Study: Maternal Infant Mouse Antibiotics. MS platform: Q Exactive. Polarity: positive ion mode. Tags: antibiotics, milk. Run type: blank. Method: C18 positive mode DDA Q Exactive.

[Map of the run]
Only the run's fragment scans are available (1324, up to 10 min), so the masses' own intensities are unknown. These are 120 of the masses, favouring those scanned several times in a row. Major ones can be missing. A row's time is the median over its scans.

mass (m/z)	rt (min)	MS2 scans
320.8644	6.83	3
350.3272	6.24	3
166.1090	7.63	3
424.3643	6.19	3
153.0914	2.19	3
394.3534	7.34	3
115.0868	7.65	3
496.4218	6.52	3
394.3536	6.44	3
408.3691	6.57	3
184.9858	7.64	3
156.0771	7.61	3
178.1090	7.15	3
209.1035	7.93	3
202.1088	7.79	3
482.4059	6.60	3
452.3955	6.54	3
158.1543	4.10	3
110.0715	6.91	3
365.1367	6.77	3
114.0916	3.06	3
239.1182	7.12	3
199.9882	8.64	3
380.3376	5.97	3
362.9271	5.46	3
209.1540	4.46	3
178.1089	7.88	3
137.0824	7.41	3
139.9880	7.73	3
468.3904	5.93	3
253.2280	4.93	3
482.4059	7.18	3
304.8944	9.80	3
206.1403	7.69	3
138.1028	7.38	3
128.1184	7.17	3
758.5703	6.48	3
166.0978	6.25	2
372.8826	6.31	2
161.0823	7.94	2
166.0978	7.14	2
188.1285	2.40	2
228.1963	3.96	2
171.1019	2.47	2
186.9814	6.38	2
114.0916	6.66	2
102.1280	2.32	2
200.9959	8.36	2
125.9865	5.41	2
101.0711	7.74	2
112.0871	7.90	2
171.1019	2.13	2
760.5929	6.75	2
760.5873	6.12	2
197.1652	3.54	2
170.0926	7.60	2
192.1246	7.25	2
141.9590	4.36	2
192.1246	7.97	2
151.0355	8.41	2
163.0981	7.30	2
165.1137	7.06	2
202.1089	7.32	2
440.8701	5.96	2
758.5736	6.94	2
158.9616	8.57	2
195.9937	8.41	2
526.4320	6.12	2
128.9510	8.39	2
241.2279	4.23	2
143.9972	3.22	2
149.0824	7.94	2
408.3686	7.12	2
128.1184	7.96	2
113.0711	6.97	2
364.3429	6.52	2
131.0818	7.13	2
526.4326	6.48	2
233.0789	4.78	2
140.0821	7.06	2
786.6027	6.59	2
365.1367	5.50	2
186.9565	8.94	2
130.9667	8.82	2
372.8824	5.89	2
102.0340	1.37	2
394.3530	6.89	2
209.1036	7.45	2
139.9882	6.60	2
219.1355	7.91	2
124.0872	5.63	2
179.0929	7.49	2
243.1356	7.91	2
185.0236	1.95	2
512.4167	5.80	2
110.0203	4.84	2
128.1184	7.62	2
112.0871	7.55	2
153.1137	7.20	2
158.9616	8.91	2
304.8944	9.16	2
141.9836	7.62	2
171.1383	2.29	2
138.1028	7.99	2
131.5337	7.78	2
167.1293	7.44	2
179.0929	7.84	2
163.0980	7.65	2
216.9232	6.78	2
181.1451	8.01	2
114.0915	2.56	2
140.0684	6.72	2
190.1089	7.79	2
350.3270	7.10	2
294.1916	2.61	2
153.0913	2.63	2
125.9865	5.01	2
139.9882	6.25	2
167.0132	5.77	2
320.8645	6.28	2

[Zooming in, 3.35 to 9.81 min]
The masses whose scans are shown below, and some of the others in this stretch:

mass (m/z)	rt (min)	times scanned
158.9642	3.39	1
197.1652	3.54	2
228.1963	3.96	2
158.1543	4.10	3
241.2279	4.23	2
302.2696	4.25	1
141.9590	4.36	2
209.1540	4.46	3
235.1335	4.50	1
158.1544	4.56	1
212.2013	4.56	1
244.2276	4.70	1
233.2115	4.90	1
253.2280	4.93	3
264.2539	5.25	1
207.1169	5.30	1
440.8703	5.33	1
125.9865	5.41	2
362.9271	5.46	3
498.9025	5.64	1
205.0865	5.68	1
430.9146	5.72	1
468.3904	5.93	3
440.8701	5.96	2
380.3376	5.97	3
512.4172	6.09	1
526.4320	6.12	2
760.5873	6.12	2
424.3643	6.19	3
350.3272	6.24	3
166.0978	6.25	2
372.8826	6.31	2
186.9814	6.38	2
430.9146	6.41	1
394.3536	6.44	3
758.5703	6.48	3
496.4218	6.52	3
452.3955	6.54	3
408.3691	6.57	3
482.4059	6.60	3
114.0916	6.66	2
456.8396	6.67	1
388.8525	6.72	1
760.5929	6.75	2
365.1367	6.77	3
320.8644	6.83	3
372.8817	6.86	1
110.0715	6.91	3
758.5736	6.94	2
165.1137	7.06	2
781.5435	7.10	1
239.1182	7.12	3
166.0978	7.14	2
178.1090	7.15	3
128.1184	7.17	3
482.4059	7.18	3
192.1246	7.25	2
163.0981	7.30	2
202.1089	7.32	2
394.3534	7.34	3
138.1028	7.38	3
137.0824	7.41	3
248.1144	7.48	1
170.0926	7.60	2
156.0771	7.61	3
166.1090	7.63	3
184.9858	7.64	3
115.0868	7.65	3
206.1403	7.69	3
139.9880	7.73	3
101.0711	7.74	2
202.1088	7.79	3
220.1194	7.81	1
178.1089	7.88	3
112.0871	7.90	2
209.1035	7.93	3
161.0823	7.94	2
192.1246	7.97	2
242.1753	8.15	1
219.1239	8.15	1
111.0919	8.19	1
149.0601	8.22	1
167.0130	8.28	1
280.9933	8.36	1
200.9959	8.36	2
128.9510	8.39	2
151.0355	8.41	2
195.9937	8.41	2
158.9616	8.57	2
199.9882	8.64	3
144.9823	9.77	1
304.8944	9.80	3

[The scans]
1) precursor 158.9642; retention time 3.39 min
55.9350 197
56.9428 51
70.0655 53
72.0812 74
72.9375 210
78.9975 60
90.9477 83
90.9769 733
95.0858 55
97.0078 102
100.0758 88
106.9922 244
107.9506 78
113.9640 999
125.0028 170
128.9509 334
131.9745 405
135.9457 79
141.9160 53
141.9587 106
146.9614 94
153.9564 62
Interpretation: Reads as salt cluster ion. Confidence 0.80.

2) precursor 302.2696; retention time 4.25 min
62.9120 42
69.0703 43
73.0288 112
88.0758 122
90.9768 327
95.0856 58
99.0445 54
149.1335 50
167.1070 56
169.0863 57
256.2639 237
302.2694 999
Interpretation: C17H36NO3+; most likely C17H35NO3 as [M+H]+. No structure assigned. A better scan would help confirm this. Confidence 0.73.
Possible structures for C17H32O3 [M+NH4]+ (probability):
- 2-tetradecyloxirane-2-carboxylic acid, CCCCCCCCCCCCCCC1(C(=O)O)CO1 11%
- none of these 89%
Annotated peaks:
- 69.0703: C5H9+
- 73.0288: C3H5O2+
- 88.0758: C4H10NO+
- 95.0856: C7H11+
- 99.0445: C5H7O2+
- 149.1335: C11H17+
- 256.2639: C16H34NO+ loss of CH2O2
- 302.2694: C17H36NO3+ precursor

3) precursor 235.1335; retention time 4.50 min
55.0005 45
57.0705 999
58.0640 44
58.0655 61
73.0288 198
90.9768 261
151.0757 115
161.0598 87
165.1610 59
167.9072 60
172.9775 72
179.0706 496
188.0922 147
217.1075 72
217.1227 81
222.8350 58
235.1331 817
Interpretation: C14H19O3+; most likely C14H18O3 as [M+H]+. No structure assigned. Confidence 0.93.
Possible structures for C14H18O3 [M+H]+ (probability):
- 7-tert-butyl-5,8-dihydroxy-3,4-dihydro-2H-naphthalen-1-one, CC(C)(C)c1cc(O)c2c(c1O)C(=O)CCC2 9%
- 1-(3-acetyl-5-tert-butyl-2-hydroxyphenyl)ethanone, CC(=O)c1cc(C(C)(C)C)cc(C(C)=O)c1O 4%
- CC(C)(C)c1cc(C(=O)O)c(O)c2c1CCC2 4%
- none of these 83%
Annotated peaks:
- 57.0705: C4H9+
- 73.0288: C3H5O2+
- 151.0757: C9H11O2+ loss of C5H8O
- 161.0598: C10H9O2+ loss of C4H10O
- 179.0706: C10H11O3+ loss of C4H8
- 217.1227: C14H17O2+ loss of H2O
- 235.1331: C14H19O3+ precursor

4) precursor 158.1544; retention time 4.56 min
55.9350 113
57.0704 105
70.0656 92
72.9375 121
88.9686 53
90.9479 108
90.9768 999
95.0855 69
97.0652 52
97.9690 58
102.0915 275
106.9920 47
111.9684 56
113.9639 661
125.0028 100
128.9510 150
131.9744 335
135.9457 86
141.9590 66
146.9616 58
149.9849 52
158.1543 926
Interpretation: Best ion formula, uncertain: C9H20NO+. A better scan would help confirm this. Some main peaks are unassigned, so the spectrum may be mixed.

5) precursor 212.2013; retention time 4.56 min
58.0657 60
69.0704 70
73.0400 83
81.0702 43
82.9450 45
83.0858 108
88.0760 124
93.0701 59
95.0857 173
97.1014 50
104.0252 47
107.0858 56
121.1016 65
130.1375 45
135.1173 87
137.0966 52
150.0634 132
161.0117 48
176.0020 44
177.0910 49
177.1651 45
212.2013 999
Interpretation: Composition C13H26NO+; not identified further. Confidence 0.95.
Annotated peaks:
- 58.0657: C3H8N+
- 69.0704: C5H9+
- 81.0702: C6H9+
- 83.0858: C6H11+
- 88.0760: C4H10NO+
- 93.0701: C7H9+
- 95.0857: C7H11+
- 97.1014: C7H13+
- 107.0858: C8H11+
- 135.1173: C10H15+
- 177.1651: C13H21+ loss of H2O + NH3
- 212.2013: C13H26NO+ precursor

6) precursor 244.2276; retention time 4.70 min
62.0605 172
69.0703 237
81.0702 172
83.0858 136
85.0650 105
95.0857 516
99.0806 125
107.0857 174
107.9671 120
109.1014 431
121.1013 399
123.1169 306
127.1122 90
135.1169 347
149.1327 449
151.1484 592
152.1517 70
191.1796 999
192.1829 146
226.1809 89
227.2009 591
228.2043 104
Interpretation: Composition C14H30NO2+; not identified further. Confidence 1.00.
Annotated peaks:
- 69.0703: C5H9+
- 81.0702: C6H9+
- 83.0858: C6H11+
- 85.0650: C5H9O+
- 95.0857: C7H11+
- 99.0806: C6H11O+
- 107.0857: C8H11+
- 109.1014: C8H13+
- 121.1013: C9H13+
- 123.1169: C9H15+
- 127.1122: C8H15O+
- 149.1327: C11H17+
- 151.1484: C11H19+
- 191.1796: C14H23+ loss of 2 H2O + NH3
- 227.2009: C14H27O2+ loss of NH3

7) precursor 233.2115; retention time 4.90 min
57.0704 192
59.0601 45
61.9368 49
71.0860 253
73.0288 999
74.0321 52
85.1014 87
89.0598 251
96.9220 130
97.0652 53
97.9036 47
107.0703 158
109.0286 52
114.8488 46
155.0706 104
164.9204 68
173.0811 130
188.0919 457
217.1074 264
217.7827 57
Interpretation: Best ion formula, uncertain: C13H29O3+. Confidence 0.69.
Possible structures for C13H28O3 [M+H]+ (probability):
- 2-(2-nonoxyethoxy)ethanol, CCCCCCCCCOCCOCCO 34%
- 2-[2-(7-methyloctoxy)ethoxy]ethanol, CC(C)CCCCCCOCCOCCO 6%
- none of these 60%
Annotated peaks:
- 57.0704: C4H9+
- 71.0860: C5H11+
- 73.0288: C3H5O2+
- 85.1014: C6H13+
- 97.0652: C6H9O+
- 107.0703: C4H11O3+

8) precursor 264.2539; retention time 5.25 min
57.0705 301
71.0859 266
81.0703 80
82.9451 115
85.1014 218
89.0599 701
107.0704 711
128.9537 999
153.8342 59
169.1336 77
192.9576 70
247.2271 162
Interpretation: C14H34NO3+; most likely C14H30O3 as [M+NH4]+. No structure assigned. Confidence 0.98. Class: Organooxygen compounds.
Possible structures for C14H30O3 [M+NH4]+ (probability):
- 2-(2-decoxyethoxy)ethanol, CCCCCCCCCCOCCOCCO 40%
- 2-[2-(8-methylnonoxy)ethoxy]ethanol, CC(C)CCCCCCCOCCOCCO 9%
- 2-[2-(7-methylnonoxy)ethoxy]ethanol, CCC(C)CCCCCCOCCOCCO 4%
- 2-[2-(3-methylnonoxy)ethoxy]ethanol, CCCCCCC(C)CCOCCOCCO 3%
- none of these 44%
Annotated peaks:
- 57.0705: C4H9+
- 71.0859: C5H11+
- 81.0703: C6H9+
- 85.1014: C6H13+
- 107.0704: C4H11O3+
- 247.2271: C14H31O3+ loss of NH3

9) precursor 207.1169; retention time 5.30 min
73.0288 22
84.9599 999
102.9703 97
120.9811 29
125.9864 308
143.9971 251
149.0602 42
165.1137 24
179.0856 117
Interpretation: Composition C16H15+; not identified further. A better scan would help confirm this. Some main peaks are unassigned, so the spectrum may be mixed.

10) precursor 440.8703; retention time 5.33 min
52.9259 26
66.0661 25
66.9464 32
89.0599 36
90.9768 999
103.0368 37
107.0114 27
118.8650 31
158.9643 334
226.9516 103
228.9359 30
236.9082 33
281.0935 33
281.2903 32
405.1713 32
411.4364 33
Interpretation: Reads as inorganic or metal-containing ion. Confidence 0.80.

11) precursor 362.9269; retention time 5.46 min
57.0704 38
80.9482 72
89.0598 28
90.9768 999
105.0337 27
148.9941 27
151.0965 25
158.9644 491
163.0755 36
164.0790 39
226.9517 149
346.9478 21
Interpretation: Reads as salt cluster ion. Confidence 0.94.

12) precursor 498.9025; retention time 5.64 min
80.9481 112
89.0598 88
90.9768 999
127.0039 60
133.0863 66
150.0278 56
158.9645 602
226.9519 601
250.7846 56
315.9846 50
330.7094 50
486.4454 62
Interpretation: Reads as salt cluster ion. Confidence 0.96.

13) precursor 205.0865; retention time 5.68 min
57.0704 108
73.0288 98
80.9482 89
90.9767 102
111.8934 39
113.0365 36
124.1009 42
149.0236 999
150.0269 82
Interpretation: Composition C12H13O3+; not identified further. Confidence 1.00.
Annotated peaks:
- 57.0704: C4H9+
- 73.0288: C3H5O2+
- 149.0236: C8H5O3+ loss of C4H8

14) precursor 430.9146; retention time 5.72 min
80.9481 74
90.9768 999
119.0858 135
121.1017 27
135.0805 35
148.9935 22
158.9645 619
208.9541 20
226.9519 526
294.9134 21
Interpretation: Reads as salt cluster ion. Confidence 0.84.

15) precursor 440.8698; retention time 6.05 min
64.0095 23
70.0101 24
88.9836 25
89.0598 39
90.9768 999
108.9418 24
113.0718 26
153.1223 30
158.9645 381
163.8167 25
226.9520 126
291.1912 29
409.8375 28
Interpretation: Reads as inorganic or metal-containing ion. Confidence 0.80.

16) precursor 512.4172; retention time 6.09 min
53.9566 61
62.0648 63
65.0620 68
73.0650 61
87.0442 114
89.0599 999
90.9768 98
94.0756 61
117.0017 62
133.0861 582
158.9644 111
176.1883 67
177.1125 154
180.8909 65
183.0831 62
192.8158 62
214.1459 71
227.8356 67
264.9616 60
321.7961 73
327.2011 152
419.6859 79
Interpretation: C26H58NO8+; most likely C26H54O8 as [M+NH4]+. No structure assigned. Confidence 0.73. Class: Organooxygen compounds. A better scan would help confirm this.
Possible structures for C26H54O8 [M+NH4]+ (probability):
- Dodecylheptaglycol, CCCCCCCCCCCCOCCOCCOCCOCCOCCOCCOCCO 34%
- none of these 66%
Annotated peaks:
- 73.0650: C4H9O+
- 87.0442: C4H7O2+
- 89.0599: C4H9O2+
- 133.0861: C6H13O3+
- 177.1125: C8H17O4+
- 327.2011: C14H31O8+

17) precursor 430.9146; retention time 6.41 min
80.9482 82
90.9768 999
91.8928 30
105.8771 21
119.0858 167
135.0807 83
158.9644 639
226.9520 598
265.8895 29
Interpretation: Reads as salt cluster ion. Confidence 0.84.

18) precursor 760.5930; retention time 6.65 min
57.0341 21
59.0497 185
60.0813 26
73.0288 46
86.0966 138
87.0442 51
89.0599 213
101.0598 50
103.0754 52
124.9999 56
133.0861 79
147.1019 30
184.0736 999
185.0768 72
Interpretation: Low-mass fragments fit 89.0599 C4H9O2+, 87.0442 C4H7O2+, 86.0966 C5H12N+, 59.0497 C3H7O+. Possible markers: 89.0599 (polyethylene glycol unit).

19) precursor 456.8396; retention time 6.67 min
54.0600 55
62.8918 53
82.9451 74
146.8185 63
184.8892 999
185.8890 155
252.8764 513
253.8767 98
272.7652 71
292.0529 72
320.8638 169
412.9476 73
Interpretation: Reads as inorganic or metal-containing ion. Confidence 0.80.

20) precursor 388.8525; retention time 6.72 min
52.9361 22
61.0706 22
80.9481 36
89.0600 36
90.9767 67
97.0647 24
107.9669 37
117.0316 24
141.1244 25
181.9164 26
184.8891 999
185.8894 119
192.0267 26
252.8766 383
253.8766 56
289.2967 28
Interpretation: Reads as inorganic or metal-containing ion. Confidence 0.80.

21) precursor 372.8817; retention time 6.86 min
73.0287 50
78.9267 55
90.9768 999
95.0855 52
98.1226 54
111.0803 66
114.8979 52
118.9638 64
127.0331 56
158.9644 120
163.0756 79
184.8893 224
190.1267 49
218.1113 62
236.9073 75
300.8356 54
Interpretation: Reads as inorganic or metal-containing ion. Confidence 0.80.

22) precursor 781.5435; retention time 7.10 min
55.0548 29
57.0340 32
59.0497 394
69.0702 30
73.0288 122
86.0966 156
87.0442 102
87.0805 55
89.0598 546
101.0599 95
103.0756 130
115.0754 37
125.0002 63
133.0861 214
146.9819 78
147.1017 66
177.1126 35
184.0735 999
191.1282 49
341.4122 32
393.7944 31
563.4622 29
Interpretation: Low-mass fragments fit 89.0598 C4H9O2+, 87.0442 C4H7O2+, 86.0966 C5H12N+, 73.0288 C3H5O2+, 59.0497 C3H7O+. Possible markers: 89.0598 (polyethylene glycol unit).

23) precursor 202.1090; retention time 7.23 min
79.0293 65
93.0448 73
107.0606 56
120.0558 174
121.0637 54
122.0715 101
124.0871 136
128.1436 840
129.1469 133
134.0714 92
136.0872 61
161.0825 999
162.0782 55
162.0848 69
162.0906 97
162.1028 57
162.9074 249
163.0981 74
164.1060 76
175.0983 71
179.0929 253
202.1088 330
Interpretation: Composition C10H12N5+; not identified further.

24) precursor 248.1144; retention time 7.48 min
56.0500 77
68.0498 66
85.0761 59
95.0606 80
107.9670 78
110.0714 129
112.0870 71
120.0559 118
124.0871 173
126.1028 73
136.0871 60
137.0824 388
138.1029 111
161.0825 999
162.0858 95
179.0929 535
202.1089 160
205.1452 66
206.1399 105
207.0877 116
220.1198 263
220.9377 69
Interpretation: Best ion formula, uncertain: C11H14N5O2+. Confidence 0.61.
Annotated peaks:
- 56.0500: C3H6N+
- 68.0498: C4H6N+
- 85.0761: C4H9N2+
- 95.0606: C5H7N2+
- 110.0714: C5H8N3+
- 112.0870: C5H10N3+
- 120.0559: C6H6N3+
- 124.0871: C6H10N3+
- 136.0871: C7H10N3+
- 137.0824: C6H9N4+
- 138.1029: C7H12N3+
- 161.0825: C8H9N4+ loss of C3H5NO2
- 179.0929: C8H11N4O+ loss of C3H3NO
- 202.1089: C10H12N5+ loss of CH2O2
- 207.0877: C9H11N4O2+ loss of C2H3N
- 220.1198: C10H14N5O+ loss of CO

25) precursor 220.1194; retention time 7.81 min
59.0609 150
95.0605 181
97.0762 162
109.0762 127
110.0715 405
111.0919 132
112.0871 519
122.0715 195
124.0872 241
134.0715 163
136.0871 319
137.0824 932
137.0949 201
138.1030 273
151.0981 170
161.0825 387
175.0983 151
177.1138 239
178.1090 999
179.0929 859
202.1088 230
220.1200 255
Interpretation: Best ion formula, uncertain: C10H14N5O+. Confidence 0.69.
Annotated peaks:
- 59.0609: C2H7N2+
- 95.0605: C5H7N2+
- 97.0762: C5H9N2+
- 109.0762: C6H9N2+
- 110.0715: C5H8N3+
- 111.0919: C6H11N2+
- 112.0871: C5H10N3+
- 122.0715: C6H8N3+ loss of C4H6N2O
- 124.0872: C6H10N3+ loss of C4H4N2O
- 134.0715: C7H8N3+ loss of C3H6N2O
- 136.0871: C7H10N3+ loss of C3H4N2O
- 137.0824: C6H9N4+ loss of C4H5NO
- 137.0949: C7H11N3+•
- 138.1030: C7H12N3+ loss of C3H2N2O
- 151.0981: C7H11N4+ loss of C3H3NO
- 161.0825: C8H9N4+ loss of C2H5NO
- 175.0983: C9H11N4+ loss of CH3NO
- 178.1090: C8H12N5+ loss of C2H2O
- 179.0929: C8H11N4O+ loss of C2H3N
- 202.1088: C10H12N5+ loss of H2O
- 220.1200: C10H14N5O+ precursor

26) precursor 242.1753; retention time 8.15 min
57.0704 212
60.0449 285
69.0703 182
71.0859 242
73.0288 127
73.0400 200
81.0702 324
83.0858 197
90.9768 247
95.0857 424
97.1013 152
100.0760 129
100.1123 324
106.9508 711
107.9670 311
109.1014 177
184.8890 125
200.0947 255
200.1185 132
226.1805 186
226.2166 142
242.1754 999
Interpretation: Best ion formula, uncertain: C13H24NO3+. Confidence 0.56.
Annotated peaks:
- 57.0704: C4H9+
- 69.0703: C5H9+
- 71.0859: C5H11+
- 73.0288: C3H5O2+
- 81.0702: C6H9+
- 83.0858: C6H11+
- 95.0857: C7H11+
- 97.1013: C7H13+
- 109.1014: C8H13+
- 242.1754: C13H24NO3+ precursor

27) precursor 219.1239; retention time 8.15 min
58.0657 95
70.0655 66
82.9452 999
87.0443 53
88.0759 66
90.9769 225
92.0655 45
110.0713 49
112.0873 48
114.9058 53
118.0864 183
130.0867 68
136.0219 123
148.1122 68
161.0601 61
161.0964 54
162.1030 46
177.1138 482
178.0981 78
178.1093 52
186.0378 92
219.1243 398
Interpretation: Precursor loses C2H2O to 177.1138. Low-mass fragments fit 148.1122 C10H14N+, 87.0443 C4H7O2+, 70.0655 C4H8N+, 58.0657 C3H8N+.

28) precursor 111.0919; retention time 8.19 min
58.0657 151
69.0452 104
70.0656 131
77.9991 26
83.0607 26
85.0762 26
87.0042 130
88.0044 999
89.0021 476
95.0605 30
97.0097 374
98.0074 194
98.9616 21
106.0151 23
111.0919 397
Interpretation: Composition C6H11N2+; not identified further. May be an in-source fragment. Some main peaks are unassigned, so the spectrum may be mixed.

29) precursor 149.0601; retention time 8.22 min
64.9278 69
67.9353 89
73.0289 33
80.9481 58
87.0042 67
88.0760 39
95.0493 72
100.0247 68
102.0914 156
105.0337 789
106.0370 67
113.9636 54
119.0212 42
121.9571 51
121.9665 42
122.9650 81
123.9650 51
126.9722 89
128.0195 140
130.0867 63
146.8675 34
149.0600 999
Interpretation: C9H9O2+; most likely C9H8O2 as [M+H]+. No structure assigned. Confidence 0.89.
Possible structures for C9H8O2 [M+H]+ (probability):
- Vinyl benzoate, C=COC(=O)c1ccccc1 38%
- 4,5-dihydrochromen-8-one, O=C1C=CCC2=C1OC=CC2 7%
- none of these 55%
Annotated peaks:
- 73.0289: C3H5O2+ loss of C6H4
- 95.0493: C6H7O+ loss of C3H2O
- 105.0337: C7H5O+ loss of C2H4O
- 149.0600: C9H9O2+ precursor

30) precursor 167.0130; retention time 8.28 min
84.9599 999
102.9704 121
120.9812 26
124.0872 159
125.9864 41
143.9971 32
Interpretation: Reads as calcium adduct ion (CaC5H7N2O2+). Confidence 0.89.

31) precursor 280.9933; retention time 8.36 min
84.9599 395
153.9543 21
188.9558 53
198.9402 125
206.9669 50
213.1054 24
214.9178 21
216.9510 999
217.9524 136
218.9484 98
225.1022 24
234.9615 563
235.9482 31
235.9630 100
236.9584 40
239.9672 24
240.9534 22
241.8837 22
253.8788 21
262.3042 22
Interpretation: Reads as inorganic or metal-containing ion. Confidence 0.80.

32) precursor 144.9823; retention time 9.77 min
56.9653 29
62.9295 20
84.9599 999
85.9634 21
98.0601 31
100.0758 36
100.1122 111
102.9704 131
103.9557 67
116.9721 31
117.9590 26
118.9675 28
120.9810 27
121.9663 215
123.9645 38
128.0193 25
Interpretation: Reads as inorganic or metal-containing ion. Confidence 0.80.

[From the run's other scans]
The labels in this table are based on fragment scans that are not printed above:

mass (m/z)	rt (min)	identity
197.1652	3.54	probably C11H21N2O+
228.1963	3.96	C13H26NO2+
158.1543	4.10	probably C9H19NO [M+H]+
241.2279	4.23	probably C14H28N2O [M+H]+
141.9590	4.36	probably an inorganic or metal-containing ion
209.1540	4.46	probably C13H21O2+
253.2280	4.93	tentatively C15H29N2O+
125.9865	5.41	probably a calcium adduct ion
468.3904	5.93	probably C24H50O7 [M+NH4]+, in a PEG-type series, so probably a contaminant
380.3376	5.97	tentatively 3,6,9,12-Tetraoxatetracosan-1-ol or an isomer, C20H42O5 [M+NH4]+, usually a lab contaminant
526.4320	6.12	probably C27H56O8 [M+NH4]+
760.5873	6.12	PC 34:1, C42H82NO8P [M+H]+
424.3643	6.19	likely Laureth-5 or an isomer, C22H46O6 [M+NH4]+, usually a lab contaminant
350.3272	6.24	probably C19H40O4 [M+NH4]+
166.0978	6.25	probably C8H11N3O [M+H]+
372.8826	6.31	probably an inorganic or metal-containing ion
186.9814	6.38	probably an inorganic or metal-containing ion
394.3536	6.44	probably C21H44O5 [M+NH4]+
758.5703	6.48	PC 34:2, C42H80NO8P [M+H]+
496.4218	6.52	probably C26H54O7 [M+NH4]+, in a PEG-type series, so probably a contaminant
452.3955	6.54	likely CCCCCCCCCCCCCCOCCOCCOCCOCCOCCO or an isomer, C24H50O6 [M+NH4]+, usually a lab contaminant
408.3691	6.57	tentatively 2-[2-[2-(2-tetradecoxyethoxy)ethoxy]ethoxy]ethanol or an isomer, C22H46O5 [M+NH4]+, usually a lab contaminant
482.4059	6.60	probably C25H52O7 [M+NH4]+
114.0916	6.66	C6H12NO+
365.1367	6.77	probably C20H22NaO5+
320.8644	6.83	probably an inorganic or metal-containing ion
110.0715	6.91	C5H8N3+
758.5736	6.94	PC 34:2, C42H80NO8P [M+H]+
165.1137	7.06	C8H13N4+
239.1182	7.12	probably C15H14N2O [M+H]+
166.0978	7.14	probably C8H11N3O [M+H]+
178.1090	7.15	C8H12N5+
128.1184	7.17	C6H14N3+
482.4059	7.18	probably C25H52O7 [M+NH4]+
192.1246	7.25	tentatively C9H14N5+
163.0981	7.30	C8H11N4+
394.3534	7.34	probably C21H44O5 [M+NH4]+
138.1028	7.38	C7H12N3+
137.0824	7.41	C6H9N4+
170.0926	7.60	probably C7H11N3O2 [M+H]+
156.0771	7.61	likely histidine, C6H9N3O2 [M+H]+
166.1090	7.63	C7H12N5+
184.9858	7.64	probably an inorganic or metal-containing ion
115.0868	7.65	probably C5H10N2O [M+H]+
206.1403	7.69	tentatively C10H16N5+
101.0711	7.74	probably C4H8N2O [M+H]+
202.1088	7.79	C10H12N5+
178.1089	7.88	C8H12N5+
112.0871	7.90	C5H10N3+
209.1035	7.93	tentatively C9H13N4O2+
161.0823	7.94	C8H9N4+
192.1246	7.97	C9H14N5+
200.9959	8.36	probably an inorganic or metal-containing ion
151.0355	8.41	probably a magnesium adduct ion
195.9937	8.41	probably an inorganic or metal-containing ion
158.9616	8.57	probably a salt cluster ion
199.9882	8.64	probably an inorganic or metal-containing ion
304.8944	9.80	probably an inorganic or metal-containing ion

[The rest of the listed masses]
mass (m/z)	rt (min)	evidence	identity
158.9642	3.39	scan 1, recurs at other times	probably a salt cluster ion (perhaps background, or a peak's tail)
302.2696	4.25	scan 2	probably C17H35NO3 [M+H]+
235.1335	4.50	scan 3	probably C14H18O3 [M+H]+
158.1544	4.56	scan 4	tentatively C9H20NO+ (the spectrum may be mixed)
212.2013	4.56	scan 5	C13H26NO+
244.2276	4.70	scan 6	C14H30NO2+
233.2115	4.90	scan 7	tentatively C13H29O3+
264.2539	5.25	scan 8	probably C14H30O3 [M+NH4]+
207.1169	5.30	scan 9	probably C16H15+ (the spectrum may be mixed)
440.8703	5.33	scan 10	probably an inorganic or metal-containing ion
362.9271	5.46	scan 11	probably a salt cluster ion
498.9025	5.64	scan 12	probably a salt cluster ion
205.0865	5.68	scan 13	C12H13O3+
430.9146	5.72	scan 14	probably a salt cluster ion
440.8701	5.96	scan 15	probably an inorganic or metal-containing ion
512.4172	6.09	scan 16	probably C26H54O8 [M+NH4]+, in a PEG-type series, so probably a contaminant
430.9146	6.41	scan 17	probably a salt cluster ion
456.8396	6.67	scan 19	probably an inorganic or metal-containing ion
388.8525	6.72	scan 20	probably an inorganic or metal-containing ion
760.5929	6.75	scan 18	not assigned
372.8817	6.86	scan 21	probably an inorganic or metal-containing ion
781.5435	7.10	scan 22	not assigned
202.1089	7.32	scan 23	probably C10H12N5+
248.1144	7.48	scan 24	tentatively C11H14N5O2+
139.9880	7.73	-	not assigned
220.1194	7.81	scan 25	tentatively C10H14N5O+
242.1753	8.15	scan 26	tentatively C13H24NO3+
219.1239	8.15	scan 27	not assigned
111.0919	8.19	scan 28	probably C6H11N2+ (the spectrum may be mixed)
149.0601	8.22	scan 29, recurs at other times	probably C9H8O2 [M+H]+ (perhaps background, or a peak's tail)
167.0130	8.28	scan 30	probably a calcium adduct ion
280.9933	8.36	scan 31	probably an inorganic or metal-containing ion
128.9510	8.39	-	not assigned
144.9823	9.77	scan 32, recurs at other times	probably an inorganic or metal-containing ion (perhaps background, or a peak's tail)